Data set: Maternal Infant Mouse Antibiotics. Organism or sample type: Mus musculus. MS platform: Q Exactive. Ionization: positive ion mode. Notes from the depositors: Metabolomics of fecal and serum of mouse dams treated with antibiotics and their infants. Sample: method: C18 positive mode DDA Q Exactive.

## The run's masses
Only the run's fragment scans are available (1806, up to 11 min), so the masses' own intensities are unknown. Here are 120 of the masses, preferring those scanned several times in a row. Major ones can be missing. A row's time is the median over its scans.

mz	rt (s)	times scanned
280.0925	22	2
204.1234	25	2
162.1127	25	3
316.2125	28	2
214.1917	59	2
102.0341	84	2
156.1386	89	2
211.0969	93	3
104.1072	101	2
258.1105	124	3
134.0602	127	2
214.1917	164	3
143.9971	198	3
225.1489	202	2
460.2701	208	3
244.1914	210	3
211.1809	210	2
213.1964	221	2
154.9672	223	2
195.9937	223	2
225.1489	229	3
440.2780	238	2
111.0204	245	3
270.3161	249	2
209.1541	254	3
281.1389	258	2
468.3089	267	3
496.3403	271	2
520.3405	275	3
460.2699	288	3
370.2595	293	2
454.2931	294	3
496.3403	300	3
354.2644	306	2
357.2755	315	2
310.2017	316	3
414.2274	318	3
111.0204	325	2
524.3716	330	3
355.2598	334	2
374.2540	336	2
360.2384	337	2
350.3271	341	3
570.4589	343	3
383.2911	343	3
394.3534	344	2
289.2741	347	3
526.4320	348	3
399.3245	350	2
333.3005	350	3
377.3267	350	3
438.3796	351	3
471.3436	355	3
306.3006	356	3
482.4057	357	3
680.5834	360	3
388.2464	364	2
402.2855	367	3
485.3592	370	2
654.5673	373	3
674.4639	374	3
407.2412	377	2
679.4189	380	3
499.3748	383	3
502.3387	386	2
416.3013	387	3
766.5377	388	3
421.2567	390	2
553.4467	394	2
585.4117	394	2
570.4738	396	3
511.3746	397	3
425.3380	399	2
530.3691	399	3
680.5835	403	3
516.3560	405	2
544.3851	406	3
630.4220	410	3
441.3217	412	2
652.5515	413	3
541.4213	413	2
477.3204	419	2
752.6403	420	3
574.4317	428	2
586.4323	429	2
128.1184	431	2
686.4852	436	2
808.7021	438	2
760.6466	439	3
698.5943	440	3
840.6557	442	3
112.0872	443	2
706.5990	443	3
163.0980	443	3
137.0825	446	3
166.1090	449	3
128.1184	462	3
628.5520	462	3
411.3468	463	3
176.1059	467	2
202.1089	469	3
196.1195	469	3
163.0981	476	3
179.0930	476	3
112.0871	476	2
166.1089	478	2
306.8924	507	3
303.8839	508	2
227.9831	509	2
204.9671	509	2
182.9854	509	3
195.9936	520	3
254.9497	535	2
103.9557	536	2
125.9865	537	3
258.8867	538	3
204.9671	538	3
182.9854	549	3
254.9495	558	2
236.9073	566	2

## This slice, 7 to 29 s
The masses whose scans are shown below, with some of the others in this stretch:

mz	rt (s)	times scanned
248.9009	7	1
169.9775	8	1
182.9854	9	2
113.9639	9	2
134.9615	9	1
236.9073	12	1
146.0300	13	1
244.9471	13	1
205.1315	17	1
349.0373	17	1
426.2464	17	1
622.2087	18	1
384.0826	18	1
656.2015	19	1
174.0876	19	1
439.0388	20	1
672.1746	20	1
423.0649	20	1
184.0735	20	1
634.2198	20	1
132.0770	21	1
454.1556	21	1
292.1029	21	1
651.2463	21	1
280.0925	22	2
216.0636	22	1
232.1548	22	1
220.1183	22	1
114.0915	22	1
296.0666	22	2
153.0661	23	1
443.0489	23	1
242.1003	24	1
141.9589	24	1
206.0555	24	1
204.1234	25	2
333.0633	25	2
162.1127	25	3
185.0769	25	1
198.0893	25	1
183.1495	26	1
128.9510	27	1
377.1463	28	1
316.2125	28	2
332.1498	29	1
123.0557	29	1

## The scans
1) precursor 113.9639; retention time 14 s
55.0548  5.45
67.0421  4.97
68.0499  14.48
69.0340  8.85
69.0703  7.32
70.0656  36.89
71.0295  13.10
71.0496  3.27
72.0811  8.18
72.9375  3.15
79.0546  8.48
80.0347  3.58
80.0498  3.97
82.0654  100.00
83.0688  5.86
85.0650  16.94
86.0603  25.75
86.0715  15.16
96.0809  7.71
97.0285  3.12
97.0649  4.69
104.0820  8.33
No confident formula. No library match.

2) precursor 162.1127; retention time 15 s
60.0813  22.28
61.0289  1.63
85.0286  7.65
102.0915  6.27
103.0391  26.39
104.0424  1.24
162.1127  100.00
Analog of 5-Aminovaleric acid betaine (C[N+](C)(C)CCCCC(=O)[O-]); mass difference +1.9793, +O -CH2. Likely C7H15NO3, observed as [M+H]+.
Peak assignments: 60.0813 C3H10N+; 61.0289 C2H5O2+; 85.0286 C4H5O2+; 103.0391 C4H7O3+; 162.1127 C7H16NO3+ precursor

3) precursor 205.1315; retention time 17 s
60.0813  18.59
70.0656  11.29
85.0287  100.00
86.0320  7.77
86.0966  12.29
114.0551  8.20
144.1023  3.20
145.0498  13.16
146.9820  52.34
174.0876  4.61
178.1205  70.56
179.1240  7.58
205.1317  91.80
Ion formula C10H18N2NaO+; adduct and structure open. This ion alone may not settle the call.

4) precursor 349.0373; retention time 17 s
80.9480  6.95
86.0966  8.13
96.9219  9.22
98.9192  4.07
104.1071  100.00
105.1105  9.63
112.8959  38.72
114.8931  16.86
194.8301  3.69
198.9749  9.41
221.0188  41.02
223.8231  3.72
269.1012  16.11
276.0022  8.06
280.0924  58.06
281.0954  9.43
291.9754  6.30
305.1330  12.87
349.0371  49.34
Ion formula C12H14KN4O4S+; adduct and structure open. This ion alone may not settle the call.

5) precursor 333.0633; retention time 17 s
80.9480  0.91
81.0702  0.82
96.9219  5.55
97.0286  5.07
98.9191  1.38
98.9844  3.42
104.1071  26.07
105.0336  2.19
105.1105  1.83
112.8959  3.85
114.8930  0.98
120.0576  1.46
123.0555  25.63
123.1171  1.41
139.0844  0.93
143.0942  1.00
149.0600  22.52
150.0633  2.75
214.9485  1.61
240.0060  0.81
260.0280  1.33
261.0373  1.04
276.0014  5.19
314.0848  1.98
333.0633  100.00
Ion formula C12H14N4NaO4S+; adduct and structure open. This ion alone may not settle the call. (p = 0.98).
Peak assignments: 97.0286 C5H5O2+; 105.0336 C7H5O+; 123.0555 C6H7N2O+; 149.0600 C9H9O2+; 333.0633 C12H14N4NaO4S+ precursor

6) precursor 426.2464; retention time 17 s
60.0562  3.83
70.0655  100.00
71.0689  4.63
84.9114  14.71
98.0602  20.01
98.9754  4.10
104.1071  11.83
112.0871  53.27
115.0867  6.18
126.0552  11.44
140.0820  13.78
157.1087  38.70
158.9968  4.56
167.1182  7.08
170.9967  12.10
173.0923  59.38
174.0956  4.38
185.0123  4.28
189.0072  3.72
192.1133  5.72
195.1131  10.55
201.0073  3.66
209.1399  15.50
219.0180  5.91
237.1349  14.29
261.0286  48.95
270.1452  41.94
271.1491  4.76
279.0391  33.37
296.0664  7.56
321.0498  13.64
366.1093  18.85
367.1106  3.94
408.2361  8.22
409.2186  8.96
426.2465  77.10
Tentatively NC(N)=NCCCC(N)C(=O)N1CCCC1C(=O)N1CCCC1C(=O)NCC(=O)O or a related isomer (C18H31N7O5, [M+H]+). (p = 0.50).
Structure candidates for C18H31N7O5 [M+H]+, most likely first: NC(N)=NCCCC(N)C(=O)N1CCCC1C(=O)N1CCCC1C(=O)NCC(=O)O (10%); other (90%)
Peak assignments: 70.0655 C4H8N+; 98.0602 C5H8NO+; 104.1071 C5H14NO+; 112.0871 C5H10N3+; 115.0867 C5H11N2O+; 126.0552 C6H8NO2+; 140.0820 C6H10N3O+; 157.1087 C6H13N4O+; 167.1182 C9H15N2O+; 173.0923 C7H13N2O3+; 192.1133 C10H14N3O+; 195.1131 C10H15N2O2+; 209.1399 C10H17N4O+; 237.1349 C11H17N4O2+; 270.1452 C12H20N3O4+; 408.2361 C18H30N7O4+; 426.2465 C18H32N7O5+ precursor

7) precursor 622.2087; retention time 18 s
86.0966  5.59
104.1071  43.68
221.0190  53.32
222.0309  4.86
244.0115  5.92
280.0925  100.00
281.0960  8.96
Small ions: 104.1071 C5H14NO+, 86.0966 C5H12N+. Commonly read as 104.1071 (choline), though other structures fit. No confident formula. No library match.

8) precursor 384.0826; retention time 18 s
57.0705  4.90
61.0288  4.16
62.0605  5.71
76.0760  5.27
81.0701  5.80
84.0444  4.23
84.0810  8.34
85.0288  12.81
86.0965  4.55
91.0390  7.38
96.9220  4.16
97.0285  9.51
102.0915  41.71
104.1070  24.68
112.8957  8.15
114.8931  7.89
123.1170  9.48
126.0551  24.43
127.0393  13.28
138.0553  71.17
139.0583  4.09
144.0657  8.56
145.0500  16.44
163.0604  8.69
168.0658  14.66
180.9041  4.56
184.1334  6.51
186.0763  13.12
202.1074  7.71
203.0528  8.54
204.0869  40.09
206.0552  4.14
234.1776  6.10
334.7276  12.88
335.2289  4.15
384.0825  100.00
Small ions: 168.0658 C8H10NO3+, 163.0604 C6H11O5+, 145.0500 C6H9O4+, 144.0657 C6H10NO3+, 138.0553 C7H8NO2+, 127.0393 C6H7O3+, 126.0551 C6H8NO2+, 123.1170 C9H15+, 104.1070 C5H14NO+, 102.0915 C5H12NO+, 97.0285 C5H5O2+, 91.0390 C3H7O3+, 86.0965 C5H12N+, 85.0288 C4H5O2+, 84.0810 C5H10N+, 84.0444 C4H6NO+, 81.0701 C6H9+, 76.0760 C3H10NO+, 62.0605 C2H8NO+, 61.0288 C2H5O2+. Commonly read as 104.1070 (choline), though other structures fit. No confident formula. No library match.

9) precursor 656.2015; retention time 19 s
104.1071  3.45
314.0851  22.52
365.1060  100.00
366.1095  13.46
[M+Na]+ of C23H39NO19: Glycan 3'-Sialyllactose, CC(=O)NC1C(O)CC(OC2C(O)C(CO)OC(OC3C(CO)OC(O)C(O)C3O)C2O)(C(=O)O)OC1C(O)C(O)CO, or an isomer much like it. (p = 1.00). Likely class: Organooxygen compounds.
Structure candidates for C23H39NO19 [M+Na]+, most likely first: Glycan 3'-Sialyllactose, CC(=O)NC1C(O)CC(OC2C(O)C(CO)OC(OC3C(CO)OC(O)C(O)C3O)C2O)(C(=O)O)OC1C(O)C(O)CO (5%); CC(=O)NC1C(O)CC(OCC2OC(OC(C(O)CO)C(O)C(O)C=O)C(O)C(O)C2O)(C(=O)O)OC1C(O)C(O)CO (5%); CC(=O)NC1C(O)CC(OC2C(CO)OC(OC3C(CO)OC(O)C(O)C3O)C(O)C2O)(C(=O)O)OC1C(O)C(O)CO (4%); CC(=O)NC1C(O)CC(OC2C(O)C(CO)OC(OCC3OC(O)C(O)C(O)C3O)C2O)(C(=O)O)OC1C(O)C(O)CO (3%); other (83%)
Peak assignments: 314.0851 C11H17NNaO8+; 365.1060 C12H22NaO11+

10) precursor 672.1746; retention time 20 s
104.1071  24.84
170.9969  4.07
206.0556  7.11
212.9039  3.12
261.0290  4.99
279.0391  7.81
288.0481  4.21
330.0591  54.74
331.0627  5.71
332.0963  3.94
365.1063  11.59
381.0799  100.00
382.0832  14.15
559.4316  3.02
Appears at about the same time as scan 9, and together they fit one molecule, C23H39NO19, as [M+Na]+ there and [M+K]+ here. Likely Glycan 3'-Sialyllactose, CC(=O)NC1C(O)CC(OC2C(O)C(CO)OC(OC3C(CO)OC(O)C(O)C3O)C2O)(C(=O)O)OC1C(O)C(O)CO or a close isomer (C23H39NO19, [M+K]+). (p = 0.73).
Structure candidates for C23H39NO19 [M+K]+, most likely first: Glycan 3'-Sialyllactose, CC(=O)NC1C(O)CC(OC2C(O)C(CO)OC(OC3C(CO)OC(O)C(O)C3O)C2O)(C(=O)O)OC1C(O)C(O)CO (37%); 3'-Sialyllactose, CC(=O)NC1C(O)CC(OC2C(O)C(CO)OC(OC(C(O)CO)C(O)C(O)C=O)C2O)(C(=O)O)OC1C(O)C(O)CO (8%); CC(=O)NC1C(O)CC(OC2C(CO)OC(OC3C(CO)OC(O)C(O)C3O)C(O)C2O)(C(=O)O)OC1C(O)C(O)CO (5%); Glycan 6'-Sialyllactose, CC(=O)NC1C(O)CC(OCC2OC(OC3C(CO)OC(O)C(O)C3O)C(O)C(O)C2O)(C(=O)O)OC1C(O)C(O)CO (4%); other (46%)
Peak assignments: 104.1071 C5H14NO+; 288.0481 C9H15KNO7+; 330.0591 C11H17KNO8+; 381.0799 C12H22KO11+

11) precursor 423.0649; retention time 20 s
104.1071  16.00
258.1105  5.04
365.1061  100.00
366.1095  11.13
Likely metal adduct ion. (p = 0.55)

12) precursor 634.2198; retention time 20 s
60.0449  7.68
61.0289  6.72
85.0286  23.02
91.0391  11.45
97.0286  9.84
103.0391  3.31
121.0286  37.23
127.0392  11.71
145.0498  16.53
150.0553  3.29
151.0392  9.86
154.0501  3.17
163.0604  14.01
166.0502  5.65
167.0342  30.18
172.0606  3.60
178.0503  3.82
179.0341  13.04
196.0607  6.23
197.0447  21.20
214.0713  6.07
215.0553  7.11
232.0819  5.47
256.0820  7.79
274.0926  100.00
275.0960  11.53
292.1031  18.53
Appears at about the same time as scan 9, and together they fit one molecule, C23H39NO19, as [M+Na]+ there and [M+H]+ here. So this ion is probably C23H40NO19+.
Peak assignments: 60.0449 C2H6NO+; 61.0289 C2H5O2+; 85.0286 C4H5O2+; 91.0391 C3H7O3+; 97.0286 C5H5O2+; 121.0286 C7H5O2+; 127.0392 C6H7O3+; 145.0498 C6H9O4+; 151.0392 C8H7O3+; 163.0604 C6H11O5+; 166.0502 C8H8NO3+; 167.0342 C8H7O4+; 179.0341 C9H7O4+; 196.0607 C9H10NO4+; 197.0447 C9H9O5+; 214.0713 C9H12NO5+; 215.0553 C9H11O6+; 232.0819 C9H14NO6+; 256.0820 C11H14NO6+; 274.0926 C11H16NO7+; 292.1031 C11H18NO8+

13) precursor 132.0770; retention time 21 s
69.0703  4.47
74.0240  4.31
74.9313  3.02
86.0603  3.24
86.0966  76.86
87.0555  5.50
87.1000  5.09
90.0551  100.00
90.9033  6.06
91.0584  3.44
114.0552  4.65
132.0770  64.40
[M+H]+ of C4H9N3O2, probably Creatine, CN(CC(=O)O)C(=N)N. (p = 0.88).
Structure candidates for C4H9N3O2 [M+H]+, most likely first: Creatine, CN(CC(=O)O)C(=N)N (88%); other (12%)
Peak assignments: 74.0240 C2H4NO2+; 87.0555 C3H7N2O+; 90.0551 C3H8NO2+; 132.0770 C4H10N3O2+ precursor

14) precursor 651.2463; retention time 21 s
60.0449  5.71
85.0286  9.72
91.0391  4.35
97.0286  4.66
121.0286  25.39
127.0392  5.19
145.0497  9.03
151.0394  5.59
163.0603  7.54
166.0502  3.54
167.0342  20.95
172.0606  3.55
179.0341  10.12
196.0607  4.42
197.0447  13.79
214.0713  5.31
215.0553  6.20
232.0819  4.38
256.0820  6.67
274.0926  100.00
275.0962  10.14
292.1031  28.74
Elutes with scan 9, and the two masses fit one molecule, C23H39NO19, as [M+Na]+ there and [M+NH4]+ here. The ion is then C23H43N2O19+.
Structure candidates for C23H39NO19 [M+NH4]+, most likely first: Glycan 3'-Sialyllactose, CC(=O)NC1C(O)CC(OC2C(O)C(CO)OC(OC3C(CO)OC(O)C(O)C3O)C2O)(C(=O)O)OC1C(O)C(O)CO (18%); CC(=O)NC1C(O)CC(O)(C(=O)O)OC1C(OC1OC(COC2OC(CO)C(O)C(O)C2O)C(O)C(O)C1O)C(O)CO (11%); 3'-Sialyllactose, CC(=O)NC1C(O)CC(OC2C(O)C(CO)OC(OC(C(O)CO)C(O)C(O)C=O)C2O)(C(=O)O)OC1C(O)C(O)CO (6%); Glycan 6'-Sialyllactose, CC(=O)NC1C(O)CC(OCC2OC(OC3C(CO)OC(O)C(O)C3O)C(O)C(O)C2O)(C(=O)O)OC1C(O)C(O)CO (5%); CC(=O)NC1C(O)CC(OCC2OC(O)C(O)C(OC3OC(CO)C(O)C(O)C3O)C2O)(C(=O)O)OC1C(O)C(O)CO (5%); other (55%)
Peak assignments: 60.0449 C2H6NO+; 85.0286 C4H5O2+; 91.0391 C3H7O3+; 97.0286 C5H5O2+; 121.0286 C7H5O2+; 127.0392 C6H7O3+; 145.0497 C6H9O4+; 151.0394 C8H7O3+; 163.0603 C6H11O5+; 167.0342 C8H7O4+; 179.0341 C9H7O4+; 196.0607 C9H10NO4+; 197.0447 C9H9O5+; 214.0713 C9H12NO5+; 215.0553 C9H11O6+; 232.0819 C9H14NO6+; 256.0820 C11H14NO6+; 274.0926 C11H16NO7+; 292.1031 C11H18NO8+

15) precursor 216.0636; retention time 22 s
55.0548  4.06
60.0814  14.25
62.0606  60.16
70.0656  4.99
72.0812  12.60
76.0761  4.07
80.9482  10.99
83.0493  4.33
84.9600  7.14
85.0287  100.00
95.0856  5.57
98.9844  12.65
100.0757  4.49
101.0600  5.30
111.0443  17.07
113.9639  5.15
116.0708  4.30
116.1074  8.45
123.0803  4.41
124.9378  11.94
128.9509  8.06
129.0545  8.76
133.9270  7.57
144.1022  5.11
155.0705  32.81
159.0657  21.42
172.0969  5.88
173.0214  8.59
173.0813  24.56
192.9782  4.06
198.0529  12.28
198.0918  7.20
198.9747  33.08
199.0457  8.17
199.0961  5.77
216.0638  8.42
[M+H]+ of C5H14NO6P, probably glycerol-3-phosphoethanolamine, NCCOP(=O)(O)OCC(O)CO. (p = 0.86).
Structure candidates for C5H14NO6P [M+H]+, most likely first: glycerol-3-phosphoethanolamine, NCCOP(=O)(O)OCC(O)CO (86%); other (14%)
Peak assignments: 55.0548 C4H7+; 60.0814 C3H10N+; 62.0606 C2H8NO+; 70.0656 C4H8N+; 72.0812 C4H10N+; 76.0761 C3H10NO+; 83.0493 C5H7O+; 85.0287 C4H5O2+; 98.9844 H4O4P+; 100.0757 C5H10NO+; 101.0600 C5H9O2+; 116.0708 C5H10NO2+; 173.0214 C3H10O6P+; 198.0529 C5H13NO5P+; 216.0638 C5H15NO6P+ precursor

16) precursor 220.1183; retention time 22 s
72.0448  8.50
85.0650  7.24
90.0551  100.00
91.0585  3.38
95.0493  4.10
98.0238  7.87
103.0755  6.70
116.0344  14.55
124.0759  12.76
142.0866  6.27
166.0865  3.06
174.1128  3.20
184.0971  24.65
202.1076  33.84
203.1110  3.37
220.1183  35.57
Level 2: pantothenic acid | C9H17NO5 | [M+H]+ | CC(C)(CO)C(O)C(=O)NCCC(=O)O Stereochemistry is not determined.
Peak assignments: 72.0448 C3H6NO+; 85.0650 C5H9O+; 90.0551 C3H8NO2+; 95.0493 C6H7O+; 98.0238 C4H4NO2+; 103.0755 C5H11O2+ (piece *C(O)C(C)(C)CO); 116.0344 C4H6NO3+ (piece *C(=O)NCCC(=O)O); 124.0759 C7H10NO+; 142.0866 C7H12NO2+; 166.0865 C9H12NO2+; 174.1128 C8H16NO3+; 184.0971 C9H14NO3+; 202.1076 C9H16NO4+; 220.1183 C9H18NO5+ precursor

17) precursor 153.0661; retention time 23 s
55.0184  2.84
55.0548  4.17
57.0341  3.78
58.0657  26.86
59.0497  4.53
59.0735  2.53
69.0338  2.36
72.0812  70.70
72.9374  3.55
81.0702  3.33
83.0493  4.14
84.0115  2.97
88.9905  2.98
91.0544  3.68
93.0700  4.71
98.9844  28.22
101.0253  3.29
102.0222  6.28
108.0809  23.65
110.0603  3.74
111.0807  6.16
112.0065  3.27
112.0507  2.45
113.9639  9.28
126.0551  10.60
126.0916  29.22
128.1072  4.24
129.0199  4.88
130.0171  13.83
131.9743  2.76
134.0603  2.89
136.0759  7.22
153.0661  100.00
Ion formula C7H9N2O2+; adduct and structure open. This scan alone may not settle the call. Some main peaks are unassigned, so the spectrum may be mixed.

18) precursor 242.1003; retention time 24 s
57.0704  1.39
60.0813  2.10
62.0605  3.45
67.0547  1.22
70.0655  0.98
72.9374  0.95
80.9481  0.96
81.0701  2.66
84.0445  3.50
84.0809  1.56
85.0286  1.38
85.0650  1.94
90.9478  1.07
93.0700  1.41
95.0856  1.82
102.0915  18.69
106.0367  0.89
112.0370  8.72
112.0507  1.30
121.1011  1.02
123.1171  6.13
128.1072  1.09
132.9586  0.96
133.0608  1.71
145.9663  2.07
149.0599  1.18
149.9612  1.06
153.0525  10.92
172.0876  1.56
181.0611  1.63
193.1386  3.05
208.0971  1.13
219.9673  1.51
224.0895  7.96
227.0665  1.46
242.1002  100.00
Appears at about the same time as scan 16, and the two masses fit one molecule, C9H17NO5, as [M+H]+ there and [M+Na]+ here. Tentatively pantothenic acid, CC(C)(CO)C(O)C(=O)NCCC(=O)O or a related isomer (C9H17NO5, [M+Na]+). (p = 0.62).
Structure candidates for C9H17NO5 [M+Na]+, most likely first: pantothenic acid, CC(C)(CO)C(O)C(=O)NCCC(=O)O (49%); 3-[(3,5-dihydroxy-3-methylpentanoyl)amino]propanoic acid, CC(O)(CCO)CC(=O)NCCC(=O)O (3%); other (48%)
Peak assignments: 57.0704 C4H9+; 60.0813 C3H10N+; 62.0605 C2H8NO+; 67.0547 C5H7+; 70.0655 C4H8N+; 81.0701 C6H9+; 84.0445 C4H6NO+; 84.0809 C5H10N+; 85.0286 C4H5O2+; 85.0650 C5H9O+; 93.0700 C7H9+; 95.0856 C7H11+; 102.0915 C5H12NO+; 112.0370 C3H7NNaO2+; 121.1011 C9H13+; 128.1072 C7H14NO+; 149.0599 C9H9O2+; 153.0525 C6H10NaO3+; 224.0895 C9H15NNaO4+; 242.1002 C9H17NNaO5+ precursor

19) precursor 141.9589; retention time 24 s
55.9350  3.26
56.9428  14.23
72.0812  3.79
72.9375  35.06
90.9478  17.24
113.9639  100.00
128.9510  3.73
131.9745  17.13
Likely inorganic or metal-containing ion. (p = 0.80)

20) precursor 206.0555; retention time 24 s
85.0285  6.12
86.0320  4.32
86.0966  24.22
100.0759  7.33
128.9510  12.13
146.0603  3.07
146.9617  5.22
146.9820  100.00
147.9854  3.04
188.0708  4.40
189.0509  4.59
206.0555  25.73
[M+Na]+ of C5H14NO4P, probably Phosphocholine, C[N+](C)(C)CCOP(=O)([O-])O. (p = 0.85).
Structure candidates for C5H14NO4P [M+Na]+, most likely first: Phosphocholine, C[N+](C)(C)CCOP(=O)([O-])O (85%); other (15%)
Peak assignments: 86.0966 C5H12N+; 100.0759 C5H10NO+; 146.9820 C2H5NaO4P+; 206.0555 C5H14NNaO4P+ precursor

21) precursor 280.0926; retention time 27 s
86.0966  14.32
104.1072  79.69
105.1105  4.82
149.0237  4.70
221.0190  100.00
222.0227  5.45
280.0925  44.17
[M+Na]+ of C8H20NO6P: Glycero-3-phosphocholine, C[N+](C)(C)CCOP(=O)([O-])OCC(O)CO. (p = 0.97).
Structure candidates for C8H20NO6P [M+Na]+, most likely first: Glycero-3-phosphocholine, C[N+](C)(C)CCOP(=O)([O-])OCC(O)CO (97%); other (3%)
Peak assignments: 86.0966 C5H12N+; 104.1072 C5H14NO+ choline; 221.0190 C5H11NaO6P+ (piece *CCOP(=O)([O-])OCC(O)CO); 280.0925 C8H20NNaO6P+ precursor

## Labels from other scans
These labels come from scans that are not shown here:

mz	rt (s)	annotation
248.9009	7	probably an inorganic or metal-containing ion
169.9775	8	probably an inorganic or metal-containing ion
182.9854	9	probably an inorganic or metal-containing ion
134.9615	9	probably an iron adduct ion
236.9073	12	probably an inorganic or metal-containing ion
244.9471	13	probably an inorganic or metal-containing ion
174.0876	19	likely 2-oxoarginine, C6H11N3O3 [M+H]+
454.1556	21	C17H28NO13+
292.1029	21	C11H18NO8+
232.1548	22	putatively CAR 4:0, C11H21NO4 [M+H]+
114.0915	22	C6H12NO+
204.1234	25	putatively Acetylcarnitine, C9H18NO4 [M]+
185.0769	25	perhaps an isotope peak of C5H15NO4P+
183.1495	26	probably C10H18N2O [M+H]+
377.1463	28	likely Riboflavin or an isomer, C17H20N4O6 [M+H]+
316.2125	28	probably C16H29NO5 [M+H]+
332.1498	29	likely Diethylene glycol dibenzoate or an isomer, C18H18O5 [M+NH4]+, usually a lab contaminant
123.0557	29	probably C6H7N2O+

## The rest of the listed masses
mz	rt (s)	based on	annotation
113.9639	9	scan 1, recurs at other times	unknown (perhaps background, or a peak's tail)
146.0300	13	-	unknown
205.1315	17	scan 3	probably C10H18N2NaO+
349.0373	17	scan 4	probably C12H14KN4O4S+
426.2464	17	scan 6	tentatively NC(N)=NCCCC(N)C(=O)N1CCCC1C(=O)N1CCCC1C(=O)NCC(=O)O or an isomer, C18H31N7O5 [M+H]+
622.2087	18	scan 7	unknown
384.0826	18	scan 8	unknown
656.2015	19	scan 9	Glycan 3'-Sialyllactose or an isomer, C23H39NO19 [M+Na]+
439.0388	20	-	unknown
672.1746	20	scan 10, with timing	probably [M+K]+ of the molecule that gives 656.2015 (Glycan 3'-Sialyllactose or an isomer)
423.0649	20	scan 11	probably a metal adduct ion
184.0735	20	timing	probably [M+H]+ of the molecule that gives 206.0555 (likely Phosphocholine)
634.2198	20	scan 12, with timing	probably [M+H]+ of the molecule that gives 656.2015 (Glycan 3'-Sialyllactose or an isomer)
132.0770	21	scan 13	likely Creatine, C4H9N3O2 [M+H]+
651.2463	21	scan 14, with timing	probably [M+NH4]+ of the molecule that gives 656.2015 (Glycan 3'-Sialyllactose or an isomer)
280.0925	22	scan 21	Glycero-3-phosphocholine, C8H20NO6P [M+Na]+
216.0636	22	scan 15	likely glycerol-3-phosphoethanolamine, C5H14NO6P [M+H]+
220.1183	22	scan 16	putatively pantothenic acid, C9H17NO5 [M+H]+
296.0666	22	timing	probably [M+K]+ of the molecule that gives 280.0925 (Glycero-3-phosphocholine)
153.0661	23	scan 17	probably C7H9N2O2+ (the spectrum may be mixed)
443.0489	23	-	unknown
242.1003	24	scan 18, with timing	probably [M+Na]+ of the molecule that gives 220.1183 (putatively pantothenic acid)
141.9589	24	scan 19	probably an inorganic or metal-containing ion
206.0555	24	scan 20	likely Phosphocholine, C5H14NO4P [M+Na]+
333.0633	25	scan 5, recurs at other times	probably C12H14N4NaO4S+ (perhaps background, or a peak's tail)
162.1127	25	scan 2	probably C7H15NO3 [M+H]+
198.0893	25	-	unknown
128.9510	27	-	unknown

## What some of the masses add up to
- At 19 s, 4 masses probably come from one molecule, Glycan 3'-Sialyllactose or an isomer (C23H39NO19): 656.2015 [M+Na]+, 634.2198 [M+H]+, 651.2463 [M+NH4]+ and 672.1746 [M+K]+.
- At 22 s, 2 masses probably come from one molecule, Glycero-3-phosphocholine (C8H20NO6P): 280.0925 [M+Na]+ and 296.0666 [M+K]+.
- At 22 s, 2 masses probably come from one molecule, putatively pantothenic acid (C9H17NO5): 220.1183 [M+H]+ and 242.1003 [M+Na]+.
- At 24 s, 2 masses probably come from one molecule, likely Phosphocholine (C5H14NO4P): 206.0555 [M+Na]+ and 184.0735 [M+H]+.